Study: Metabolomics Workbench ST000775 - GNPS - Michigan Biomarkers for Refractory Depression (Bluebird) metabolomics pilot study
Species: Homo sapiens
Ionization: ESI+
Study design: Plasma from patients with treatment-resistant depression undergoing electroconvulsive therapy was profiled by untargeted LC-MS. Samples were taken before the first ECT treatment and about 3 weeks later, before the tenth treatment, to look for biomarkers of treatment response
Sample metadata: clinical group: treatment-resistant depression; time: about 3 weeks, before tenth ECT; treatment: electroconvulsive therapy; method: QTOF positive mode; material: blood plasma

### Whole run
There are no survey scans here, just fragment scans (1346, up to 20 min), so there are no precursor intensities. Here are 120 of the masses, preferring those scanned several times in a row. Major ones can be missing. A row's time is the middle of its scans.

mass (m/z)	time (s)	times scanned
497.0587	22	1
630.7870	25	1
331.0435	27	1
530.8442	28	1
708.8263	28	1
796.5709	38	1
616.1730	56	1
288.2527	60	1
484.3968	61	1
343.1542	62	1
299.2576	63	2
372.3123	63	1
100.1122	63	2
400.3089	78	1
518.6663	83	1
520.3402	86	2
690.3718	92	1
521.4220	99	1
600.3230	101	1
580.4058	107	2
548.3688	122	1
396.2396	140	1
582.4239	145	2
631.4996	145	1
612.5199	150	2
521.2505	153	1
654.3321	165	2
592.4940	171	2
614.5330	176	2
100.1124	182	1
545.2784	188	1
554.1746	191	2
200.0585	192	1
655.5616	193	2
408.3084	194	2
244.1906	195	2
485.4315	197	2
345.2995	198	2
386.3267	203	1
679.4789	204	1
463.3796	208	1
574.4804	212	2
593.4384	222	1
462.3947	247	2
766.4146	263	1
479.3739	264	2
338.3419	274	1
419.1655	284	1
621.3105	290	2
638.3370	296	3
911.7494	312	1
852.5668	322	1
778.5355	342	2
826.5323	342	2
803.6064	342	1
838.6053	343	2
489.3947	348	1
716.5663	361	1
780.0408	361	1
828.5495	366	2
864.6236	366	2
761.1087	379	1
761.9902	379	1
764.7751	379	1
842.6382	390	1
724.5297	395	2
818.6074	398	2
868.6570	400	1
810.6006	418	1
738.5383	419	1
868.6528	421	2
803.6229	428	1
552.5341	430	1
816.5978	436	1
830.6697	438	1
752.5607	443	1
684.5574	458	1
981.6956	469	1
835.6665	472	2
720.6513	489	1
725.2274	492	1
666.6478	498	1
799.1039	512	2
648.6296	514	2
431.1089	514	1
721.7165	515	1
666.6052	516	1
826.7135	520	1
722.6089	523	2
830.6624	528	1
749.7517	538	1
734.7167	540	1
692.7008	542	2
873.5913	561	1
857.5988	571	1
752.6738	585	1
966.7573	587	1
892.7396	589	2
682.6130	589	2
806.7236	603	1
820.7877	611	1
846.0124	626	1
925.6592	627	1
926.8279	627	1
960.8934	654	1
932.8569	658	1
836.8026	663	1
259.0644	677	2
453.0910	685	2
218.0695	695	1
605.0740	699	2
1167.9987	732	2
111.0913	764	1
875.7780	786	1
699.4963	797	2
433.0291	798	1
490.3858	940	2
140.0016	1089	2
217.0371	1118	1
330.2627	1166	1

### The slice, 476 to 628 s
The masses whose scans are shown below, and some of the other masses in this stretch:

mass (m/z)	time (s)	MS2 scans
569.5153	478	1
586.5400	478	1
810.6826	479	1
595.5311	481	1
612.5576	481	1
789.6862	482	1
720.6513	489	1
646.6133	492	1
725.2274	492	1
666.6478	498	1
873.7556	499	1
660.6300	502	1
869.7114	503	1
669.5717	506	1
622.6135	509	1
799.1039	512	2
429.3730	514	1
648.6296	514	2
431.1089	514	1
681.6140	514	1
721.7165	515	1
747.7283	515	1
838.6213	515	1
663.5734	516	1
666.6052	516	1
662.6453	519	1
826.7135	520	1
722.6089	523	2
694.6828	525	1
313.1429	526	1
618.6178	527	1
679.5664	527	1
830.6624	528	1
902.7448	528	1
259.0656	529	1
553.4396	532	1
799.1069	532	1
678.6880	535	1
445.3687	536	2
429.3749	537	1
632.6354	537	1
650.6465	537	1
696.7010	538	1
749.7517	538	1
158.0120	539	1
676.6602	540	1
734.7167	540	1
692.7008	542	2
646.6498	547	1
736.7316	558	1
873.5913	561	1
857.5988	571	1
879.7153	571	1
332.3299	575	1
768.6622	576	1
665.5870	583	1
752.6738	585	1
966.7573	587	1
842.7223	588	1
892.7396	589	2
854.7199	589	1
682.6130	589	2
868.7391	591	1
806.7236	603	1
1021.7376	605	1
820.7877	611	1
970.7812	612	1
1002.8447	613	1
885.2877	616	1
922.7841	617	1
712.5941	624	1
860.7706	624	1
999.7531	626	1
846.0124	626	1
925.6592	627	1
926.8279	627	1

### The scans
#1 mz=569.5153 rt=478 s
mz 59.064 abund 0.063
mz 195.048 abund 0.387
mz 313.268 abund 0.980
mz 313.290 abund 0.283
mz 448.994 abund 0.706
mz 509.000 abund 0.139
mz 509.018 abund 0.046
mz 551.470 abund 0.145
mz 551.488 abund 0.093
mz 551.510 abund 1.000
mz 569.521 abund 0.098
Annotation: The ion is C35H69O5+. This scan alone may not settle the call. Some main peaks are unassigned, so the spectrum may be mixed.

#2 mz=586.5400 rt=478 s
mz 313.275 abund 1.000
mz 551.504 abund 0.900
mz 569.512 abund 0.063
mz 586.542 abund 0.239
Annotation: The fragments point to diacylglycerol: DG 16:0_16:0, C35H68O5, [M+NH4]+.
Assigned peaks:
  313.275: C19H37O3+
  551.504: C35H67O4+ (loss of H2O + NH3)
  586.542: C35H72NO5+ precursor

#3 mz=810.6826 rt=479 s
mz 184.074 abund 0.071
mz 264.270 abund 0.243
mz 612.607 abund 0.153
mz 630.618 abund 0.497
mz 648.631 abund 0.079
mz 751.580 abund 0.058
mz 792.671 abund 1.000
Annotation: A weak lead: HexCer 42:2;O2, C48H91NO8, [M+H]+. Confidence 0.55.
Assigned peaks:
  264.270: C18H34N+
  630.618: C42H80NO2+
  648.631: C42H82NO3+
  792.671: C48H90NO7+ (loss of H2O)

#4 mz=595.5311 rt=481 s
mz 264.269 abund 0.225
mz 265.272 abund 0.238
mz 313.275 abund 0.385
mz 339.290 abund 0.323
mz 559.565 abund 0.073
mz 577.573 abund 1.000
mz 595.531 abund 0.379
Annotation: Best ion formula, uncertain: C37H71O5+. Some main peaks are unassigned, so the spectrum may be mixed.

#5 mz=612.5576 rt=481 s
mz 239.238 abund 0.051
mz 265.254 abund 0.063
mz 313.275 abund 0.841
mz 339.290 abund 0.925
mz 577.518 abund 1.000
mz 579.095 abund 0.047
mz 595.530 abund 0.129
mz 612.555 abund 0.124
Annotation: Fragments are those of a diacylglycerol. Mass fits DG 16:0_18:1, C37H70O5, as [M+NH4]+. Chain lengths come from the fragments; sn-positions and double-bond positions are open.
Assigned peaks:
  239.238: C16H31O+
  265.254: C18H33O+
  313.275: C19H37O3+
  339.290: C21H39O3+
  577.518: C37H69O4+ (loss of H2O + NH3)
  595.530: C37H71O5+ (loss of NH3)
  612.555: C37H74NO5+ precursor

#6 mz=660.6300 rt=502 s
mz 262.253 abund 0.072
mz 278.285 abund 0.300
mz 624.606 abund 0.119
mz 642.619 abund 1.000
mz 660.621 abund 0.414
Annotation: A weak lead: Cer 43:3;O2, C43H81NO3, [M+H]+. Confidence 0.64.
Assigned peaks:
  262.253: C18H32N+
  278.285: C19H36N+
  624.606: C43H78NO+ (loss of 2 H2O)
  642.619: C43H80NO2+ (loss of H2O)

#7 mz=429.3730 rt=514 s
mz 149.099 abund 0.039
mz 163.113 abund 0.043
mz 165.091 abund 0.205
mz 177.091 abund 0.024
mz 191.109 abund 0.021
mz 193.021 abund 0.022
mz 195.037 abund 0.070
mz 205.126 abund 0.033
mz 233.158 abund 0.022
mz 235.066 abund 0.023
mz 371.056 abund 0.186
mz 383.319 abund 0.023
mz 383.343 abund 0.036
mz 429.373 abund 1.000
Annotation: Best ion formula, uncertain: C29H49O2+. This spectrum alone may not be enough to confirm it.

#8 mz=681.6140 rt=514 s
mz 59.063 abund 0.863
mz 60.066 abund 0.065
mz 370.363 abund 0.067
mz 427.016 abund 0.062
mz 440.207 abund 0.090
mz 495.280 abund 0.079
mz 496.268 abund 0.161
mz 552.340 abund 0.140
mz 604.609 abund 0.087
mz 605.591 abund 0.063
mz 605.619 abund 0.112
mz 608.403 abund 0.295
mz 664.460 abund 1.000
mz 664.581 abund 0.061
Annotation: The ion is C41H81N2O5+. This ion alone may not settle the call.

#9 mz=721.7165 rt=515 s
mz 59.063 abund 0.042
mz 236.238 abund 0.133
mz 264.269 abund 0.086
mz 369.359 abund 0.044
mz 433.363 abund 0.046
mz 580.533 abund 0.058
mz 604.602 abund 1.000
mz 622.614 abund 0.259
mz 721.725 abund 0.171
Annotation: Ranked ion formulas (unconfirmed): C46H93N2O3+, score 0.25. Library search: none.

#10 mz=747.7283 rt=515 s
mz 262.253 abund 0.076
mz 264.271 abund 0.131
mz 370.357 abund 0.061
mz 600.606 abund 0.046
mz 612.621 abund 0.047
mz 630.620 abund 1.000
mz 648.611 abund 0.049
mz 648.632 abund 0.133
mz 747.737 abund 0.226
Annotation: A weak lead: Cer 48:3;O2, C48H91NO3, [M+NH4]+. Confidence 0.62.
Assigned peaks:
  262.253: C18H32N+
  264.271: C18H34N+
  630.620: C42H80NO2+
  648.632: C42H82NO3+ (loss of C6H13N)
  747.737: C48H95N2O3+ precursor

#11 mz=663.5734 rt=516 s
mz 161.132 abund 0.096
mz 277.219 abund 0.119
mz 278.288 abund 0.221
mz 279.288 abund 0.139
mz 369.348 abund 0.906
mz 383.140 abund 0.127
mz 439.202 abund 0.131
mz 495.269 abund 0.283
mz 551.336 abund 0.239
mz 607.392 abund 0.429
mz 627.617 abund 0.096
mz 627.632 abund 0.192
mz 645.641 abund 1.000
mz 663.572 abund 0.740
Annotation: The ion is C45H75O3+. This scan alone may not settle the call.

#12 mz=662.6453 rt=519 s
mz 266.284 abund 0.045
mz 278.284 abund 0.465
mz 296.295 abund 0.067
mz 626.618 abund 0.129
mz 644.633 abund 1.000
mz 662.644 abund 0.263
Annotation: A weak lead: Cer 43:2;O2, C43H83NO3, [M+H]+. Confidence 0.59.
Assigned peaks:
  266.284: C18H36N+
  278.284: C19H36N+
  296.295: C19H38NO+
  644.633: C43H82NO2+ (loss of H2O)
  662.644: C43H84NO3+ precursor

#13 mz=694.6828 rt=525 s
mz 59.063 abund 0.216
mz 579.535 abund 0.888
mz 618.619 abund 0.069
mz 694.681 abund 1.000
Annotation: Reads as inorganic or metal-containing ion. Confidence 0.80.

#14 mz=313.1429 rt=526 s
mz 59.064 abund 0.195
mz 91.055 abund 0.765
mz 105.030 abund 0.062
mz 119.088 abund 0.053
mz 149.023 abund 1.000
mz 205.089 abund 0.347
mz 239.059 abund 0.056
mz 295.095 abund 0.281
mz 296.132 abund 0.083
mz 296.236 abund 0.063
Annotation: [M+H]+ of C19H20O4; a weak lead is Benzyl butyl phthalate, CCCCOC(=O)c1ccccc1C(=O)OCc1ccccc1 or something close to it. Confidence 0.58. Class: Benzene and substituted derivatives. This scan alone may not settle the call.
Assigned peaks:
  91.055: C7H7+
  149.023: C8H5O3+

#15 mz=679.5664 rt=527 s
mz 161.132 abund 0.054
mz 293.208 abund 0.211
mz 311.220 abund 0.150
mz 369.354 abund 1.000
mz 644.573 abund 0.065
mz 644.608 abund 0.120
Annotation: Best ion formula, uncertain: C45H75O4+. Confidence 0.71. Class: Steroids and steroid derivatives. This scan alone may not settle the call.
Assigned peaks:
  369.354: C27H45+

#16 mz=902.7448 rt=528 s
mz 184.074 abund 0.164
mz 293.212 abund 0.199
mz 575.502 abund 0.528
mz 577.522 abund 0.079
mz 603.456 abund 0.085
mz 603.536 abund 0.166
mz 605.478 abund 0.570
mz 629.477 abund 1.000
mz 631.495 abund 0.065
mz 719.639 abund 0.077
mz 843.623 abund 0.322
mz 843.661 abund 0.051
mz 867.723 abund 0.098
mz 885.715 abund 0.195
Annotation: Best ion formula, uncertain: C55H100NO8+.
Assigned peaks:
  293.212: C18H29O3+
  575.502: C37H67O4+
  577.522: C37H69O4+
  603.536: C39H71O4+
  605.478: C37H65O6+
  629.477: C39H65O6+
  631.495: C39H67O6+
  719.639: C42H87O8+

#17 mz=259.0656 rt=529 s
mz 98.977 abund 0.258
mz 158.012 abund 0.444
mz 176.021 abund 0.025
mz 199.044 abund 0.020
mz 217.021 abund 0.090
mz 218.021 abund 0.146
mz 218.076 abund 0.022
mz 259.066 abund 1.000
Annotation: Likely iron adduct ion: FeC13H17NO+. Confidence 0.67.

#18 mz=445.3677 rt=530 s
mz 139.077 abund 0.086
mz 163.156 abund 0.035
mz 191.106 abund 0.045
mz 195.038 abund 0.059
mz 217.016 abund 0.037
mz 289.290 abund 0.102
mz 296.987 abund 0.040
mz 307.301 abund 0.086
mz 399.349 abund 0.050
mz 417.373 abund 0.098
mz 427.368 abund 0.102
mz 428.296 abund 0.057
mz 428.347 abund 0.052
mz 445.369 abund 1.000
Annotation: Best ion formula, uncertain: C29H49O3+. This scan alone may not settle the call.

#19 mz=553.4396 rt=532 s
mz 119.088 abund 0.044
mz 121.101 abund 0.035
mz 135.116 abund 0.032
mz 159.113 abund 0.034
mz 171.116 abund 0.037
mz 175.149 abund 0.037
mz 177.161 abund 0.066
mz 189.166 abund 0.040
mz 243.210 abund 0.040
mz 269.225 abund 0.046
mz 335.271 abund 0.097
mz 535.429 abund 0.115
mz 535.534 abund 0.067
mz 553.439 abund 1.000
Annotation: Fragments with one fitting formula: 121.101 C9H13+. Formula: undetermined. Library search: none.

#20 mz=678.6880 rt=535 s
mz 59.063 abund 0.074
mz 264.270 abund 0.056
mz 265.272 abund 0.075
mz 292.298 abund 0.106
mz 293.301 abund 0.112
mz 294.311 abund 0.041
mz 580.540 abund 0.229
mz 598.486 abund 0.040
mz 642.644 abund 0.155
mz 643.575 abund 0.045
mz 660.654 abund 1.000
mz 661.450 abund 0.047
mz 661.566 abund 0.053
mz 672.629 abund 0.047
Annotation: Reads as inorganic or metal-containing ion. This scan alone may not settle the call. Confidence 0.75.

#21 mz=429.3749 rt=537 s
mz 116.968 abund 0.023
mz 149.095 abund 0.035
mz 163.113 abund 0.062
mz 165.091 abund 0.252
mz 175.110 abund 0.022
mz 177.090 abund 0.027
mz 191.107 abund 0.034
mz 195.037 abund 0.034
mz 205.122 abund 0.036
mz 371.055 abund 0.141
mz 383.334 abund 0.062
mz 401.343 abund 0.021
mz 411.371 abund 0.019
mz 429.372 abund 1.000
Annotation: Likely formula C29H48O2 ([M+H]+, ion C29H49O2+). This scan alone may not settle the call. Confidence 0.75.
Chance of each structure for C29H48O2 [M+H]+:
  Cc1c(C)c2c(c(C)c1O)CCC(C)(C=CCC(C)CCCC(C)CCCC(C)C)O2 20%
  C=C(C)C(CCC(C)CCCC(C)C)CCC1(C)CCc2c(C)c(O)c(C)c(C)c2O1 3%
  none of these 77%
Assigned peaks:
  163.113: C11H15O+
  165.091: C10H13O2+
  191.107: C12H15O2+
  205.122: C13H17O2+
  383.334: C27H43O+ (loss of C2H6O)
  401.343: C27H45O2+ (loss of C2H4)
  429.372: C29H49O2+ precursor

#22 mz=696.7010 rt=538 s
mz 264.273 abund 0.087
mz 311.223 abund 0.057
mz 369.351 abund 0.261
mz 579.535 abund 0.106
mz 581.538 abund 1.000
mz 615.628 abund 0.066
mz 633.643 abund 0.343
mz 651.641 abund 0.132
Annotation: Reads as inorganic or metal-containing ion. Confidence 0.80.

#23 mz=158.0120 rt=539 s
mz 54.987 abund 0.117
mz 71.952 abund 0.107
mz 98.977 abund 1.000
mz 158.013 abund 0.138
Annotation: Reads as inorganic or metal-containing ion. Confidence 0.80.

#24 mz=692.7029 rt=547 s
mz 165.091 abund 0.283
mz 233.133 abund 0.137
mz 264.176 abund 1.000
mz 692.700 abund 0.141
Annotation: Ranked ion formulas (unconfirmed): C49H90N+, score 0.17; C44H90N3O2+, score 0.09. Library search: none.

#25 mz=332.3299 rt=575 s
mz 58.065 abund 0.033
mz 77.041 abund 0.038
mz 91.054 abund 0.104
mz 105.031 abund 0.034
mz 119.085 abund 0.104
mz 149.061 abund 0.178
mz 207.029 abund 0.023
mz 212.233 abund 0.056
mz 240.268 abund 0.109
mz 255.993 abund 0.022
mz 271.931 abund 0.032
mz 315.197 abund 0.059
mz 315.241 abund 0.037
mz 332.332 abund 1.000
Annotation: Best ion formula, uncertain: C23H42N+.

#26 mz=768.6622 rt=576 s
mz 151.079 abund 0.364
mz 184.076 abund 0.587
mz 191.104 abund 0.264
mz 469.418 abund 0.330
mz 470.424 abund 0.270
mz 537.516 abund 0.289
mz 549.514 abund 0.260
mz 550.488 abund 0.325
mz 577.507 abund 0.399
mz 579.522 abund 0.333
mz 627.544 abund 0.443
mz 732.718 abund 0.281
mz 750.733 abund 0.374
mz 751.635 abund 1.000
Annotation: Formula: undetermined. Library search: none.

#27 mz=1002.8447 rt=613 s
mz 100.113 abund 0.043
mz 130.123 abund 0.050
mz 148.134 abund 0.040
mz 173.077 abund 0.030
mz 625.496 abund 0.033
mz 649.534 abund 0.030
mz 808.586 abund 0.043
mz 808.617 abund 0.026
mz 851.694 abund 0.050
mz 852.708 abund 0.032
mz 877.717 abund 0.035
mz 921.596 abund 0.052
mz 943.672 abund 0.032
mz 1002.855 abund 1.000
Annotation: Best ion formula, uncertain: C65H112NO6+.

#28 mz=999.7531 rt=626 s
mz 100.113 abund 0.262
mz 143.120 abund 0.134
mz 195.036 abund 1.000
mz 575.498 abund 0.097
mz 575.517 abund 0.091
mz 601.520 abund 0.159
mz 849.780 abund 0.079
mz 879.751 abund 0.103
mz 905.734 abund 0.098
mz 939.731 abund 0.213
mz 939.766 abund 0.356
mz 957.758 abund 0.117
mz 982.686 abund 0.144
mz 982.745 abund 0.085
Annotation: Best ion formula, uncertain: C59H104N2O8P+. Confidence 0.52.
Assigned peaks:
  100.113: C6H14N+
  939.731: C57H100N2O6P+ (loss of C2H4O2)
  957.758: C58H104NO7P+•

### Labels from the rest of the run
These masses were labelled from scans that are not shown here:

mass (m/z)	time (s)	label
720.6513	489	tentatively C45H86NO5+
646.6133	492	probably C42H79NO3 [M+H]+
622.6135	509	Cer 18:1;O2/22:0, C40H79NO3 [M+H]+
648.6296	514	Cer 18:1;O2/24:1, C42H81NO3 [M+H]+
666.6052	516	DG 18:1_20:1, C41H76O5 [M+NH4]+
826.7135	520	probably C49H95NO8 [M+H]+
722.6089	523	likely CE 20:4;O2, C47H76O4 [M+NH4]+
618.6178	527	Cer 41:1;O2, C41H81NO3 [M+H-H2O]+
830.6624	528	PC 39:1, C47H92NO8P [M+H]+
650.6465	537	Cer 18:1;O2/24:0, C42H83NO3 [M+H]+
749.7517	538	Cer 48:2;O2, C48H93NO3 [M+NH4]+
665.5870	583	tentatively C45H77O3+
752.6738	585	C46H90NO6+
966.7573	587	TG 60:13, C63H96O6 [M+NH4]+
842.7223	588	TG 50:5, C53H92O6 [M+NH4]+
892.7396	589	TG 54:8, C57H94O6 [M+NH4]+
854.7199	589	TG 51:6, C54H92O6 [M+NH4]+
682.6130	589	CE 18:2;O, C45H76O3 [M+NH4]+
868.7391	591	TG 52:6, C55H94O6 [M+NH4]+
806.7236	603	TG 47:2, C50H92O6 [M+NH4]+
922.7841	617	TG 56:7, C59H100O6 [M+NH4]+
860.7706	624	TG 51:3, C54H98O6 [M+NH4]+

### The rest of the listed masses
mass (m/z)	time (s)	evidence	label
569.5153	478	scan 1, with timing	probably [M+H]+ of the molecule that gives 586.5400 (DG 16:0_16:0)
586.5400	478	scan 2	DG 16:0_16:0, C35H68O5 [M+NH4]+
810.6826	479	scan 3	tentatively HexCer 42:2;O2, C48H91NO8 [M+H]+
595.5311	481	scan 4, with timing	probably [M+H]+ of the molecule that gives 612.5576 (DG 16:0_18:1)
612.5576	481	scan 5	DG 16:0_18:1, C37H70O5 [M+NH4]+
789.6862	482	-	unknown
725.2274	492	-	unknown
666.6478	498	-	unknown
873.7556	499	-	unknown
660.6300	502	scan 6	tentatively Cer 43:3;O2, C43H81NO3 [M+H]+
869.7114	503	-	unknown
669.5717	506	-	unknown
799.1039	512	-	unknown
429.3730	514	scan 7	tentatively C29H49O2+
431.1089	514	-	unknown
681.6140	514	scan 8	probably C41H81N2O5+
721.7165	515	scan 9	unknown
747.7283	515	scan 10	tentatively Cer 48:3;O2, C48H91NO3 [M+NH4]+
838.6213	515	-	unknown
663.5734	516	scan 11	probably C45H75O3+
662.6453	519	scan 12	tentatively Cer 43:2;O2, C43H83NO3 [M+H]+
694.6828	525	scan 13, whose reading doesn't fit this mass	unknown
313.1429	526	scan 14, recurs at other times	tentatively Benzyl butyl phthalate or an isomer, C19H20O4 [M+H]+, usually a lab contaminant (perhaps background, or a peak's tail)
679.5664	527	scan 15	tentatively C45H75O4+
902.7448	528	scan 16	tentatively C55H100NO8+
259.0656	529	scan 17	probably an iron adduct ion
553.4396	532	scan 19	unknown
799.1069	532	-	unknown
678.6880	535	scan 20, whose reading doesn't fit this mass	unknown
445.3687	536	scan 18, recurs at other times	tentatively C29H49O3+ (perhaps background, or a peak's tail)
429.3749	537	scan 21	probably C29H48O2 [M+H]+
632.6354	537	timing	probably [M+H-H2O]+ of the molecule that gives 650.6465 (Cer 18:1;O2/24:0)
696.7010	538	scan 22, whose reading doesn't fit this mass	unknown
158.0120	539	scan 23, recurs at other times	probably an inorganic or metal-containing ion (perhaps background, or a peak's tail)
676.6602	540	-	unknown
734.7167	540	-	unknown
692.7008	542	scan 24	unknown
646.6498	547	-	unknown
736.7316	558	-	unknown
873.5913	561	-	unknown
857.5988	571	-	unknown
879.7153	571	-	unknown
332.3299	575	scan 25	tentatively C23H42N+
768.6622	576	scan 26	unknown
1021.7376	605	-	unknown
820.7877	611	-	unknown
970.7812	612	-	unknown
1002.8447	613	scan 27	tentatively C65H112NO6+
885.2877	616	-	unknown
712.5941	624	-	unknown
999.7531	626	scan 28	tentatively C59H104N2O8P+
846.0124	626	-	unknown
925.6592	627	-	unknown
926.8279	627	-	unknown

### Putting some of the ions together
- At 478 s, 2 masses probably come from one molecule, DG 16:0_16:0 (C35H68O5): 586.5400 [M+NH4]+ and 569.5153 [M+H]+.
- At 481 s, 2 masses probably come from one molecule, DG 16:0_18:1 (C37H70O5): 612.5576 [M+NH4]+ and 595.5311 [M+H]+.
- At 537 s, 2 masses probably come from one molecule, Cer 18:1;O2/24:0 (C42H83NO3): 650.6465 [M+H]+ and 632.6354 [M+H-H2O]+.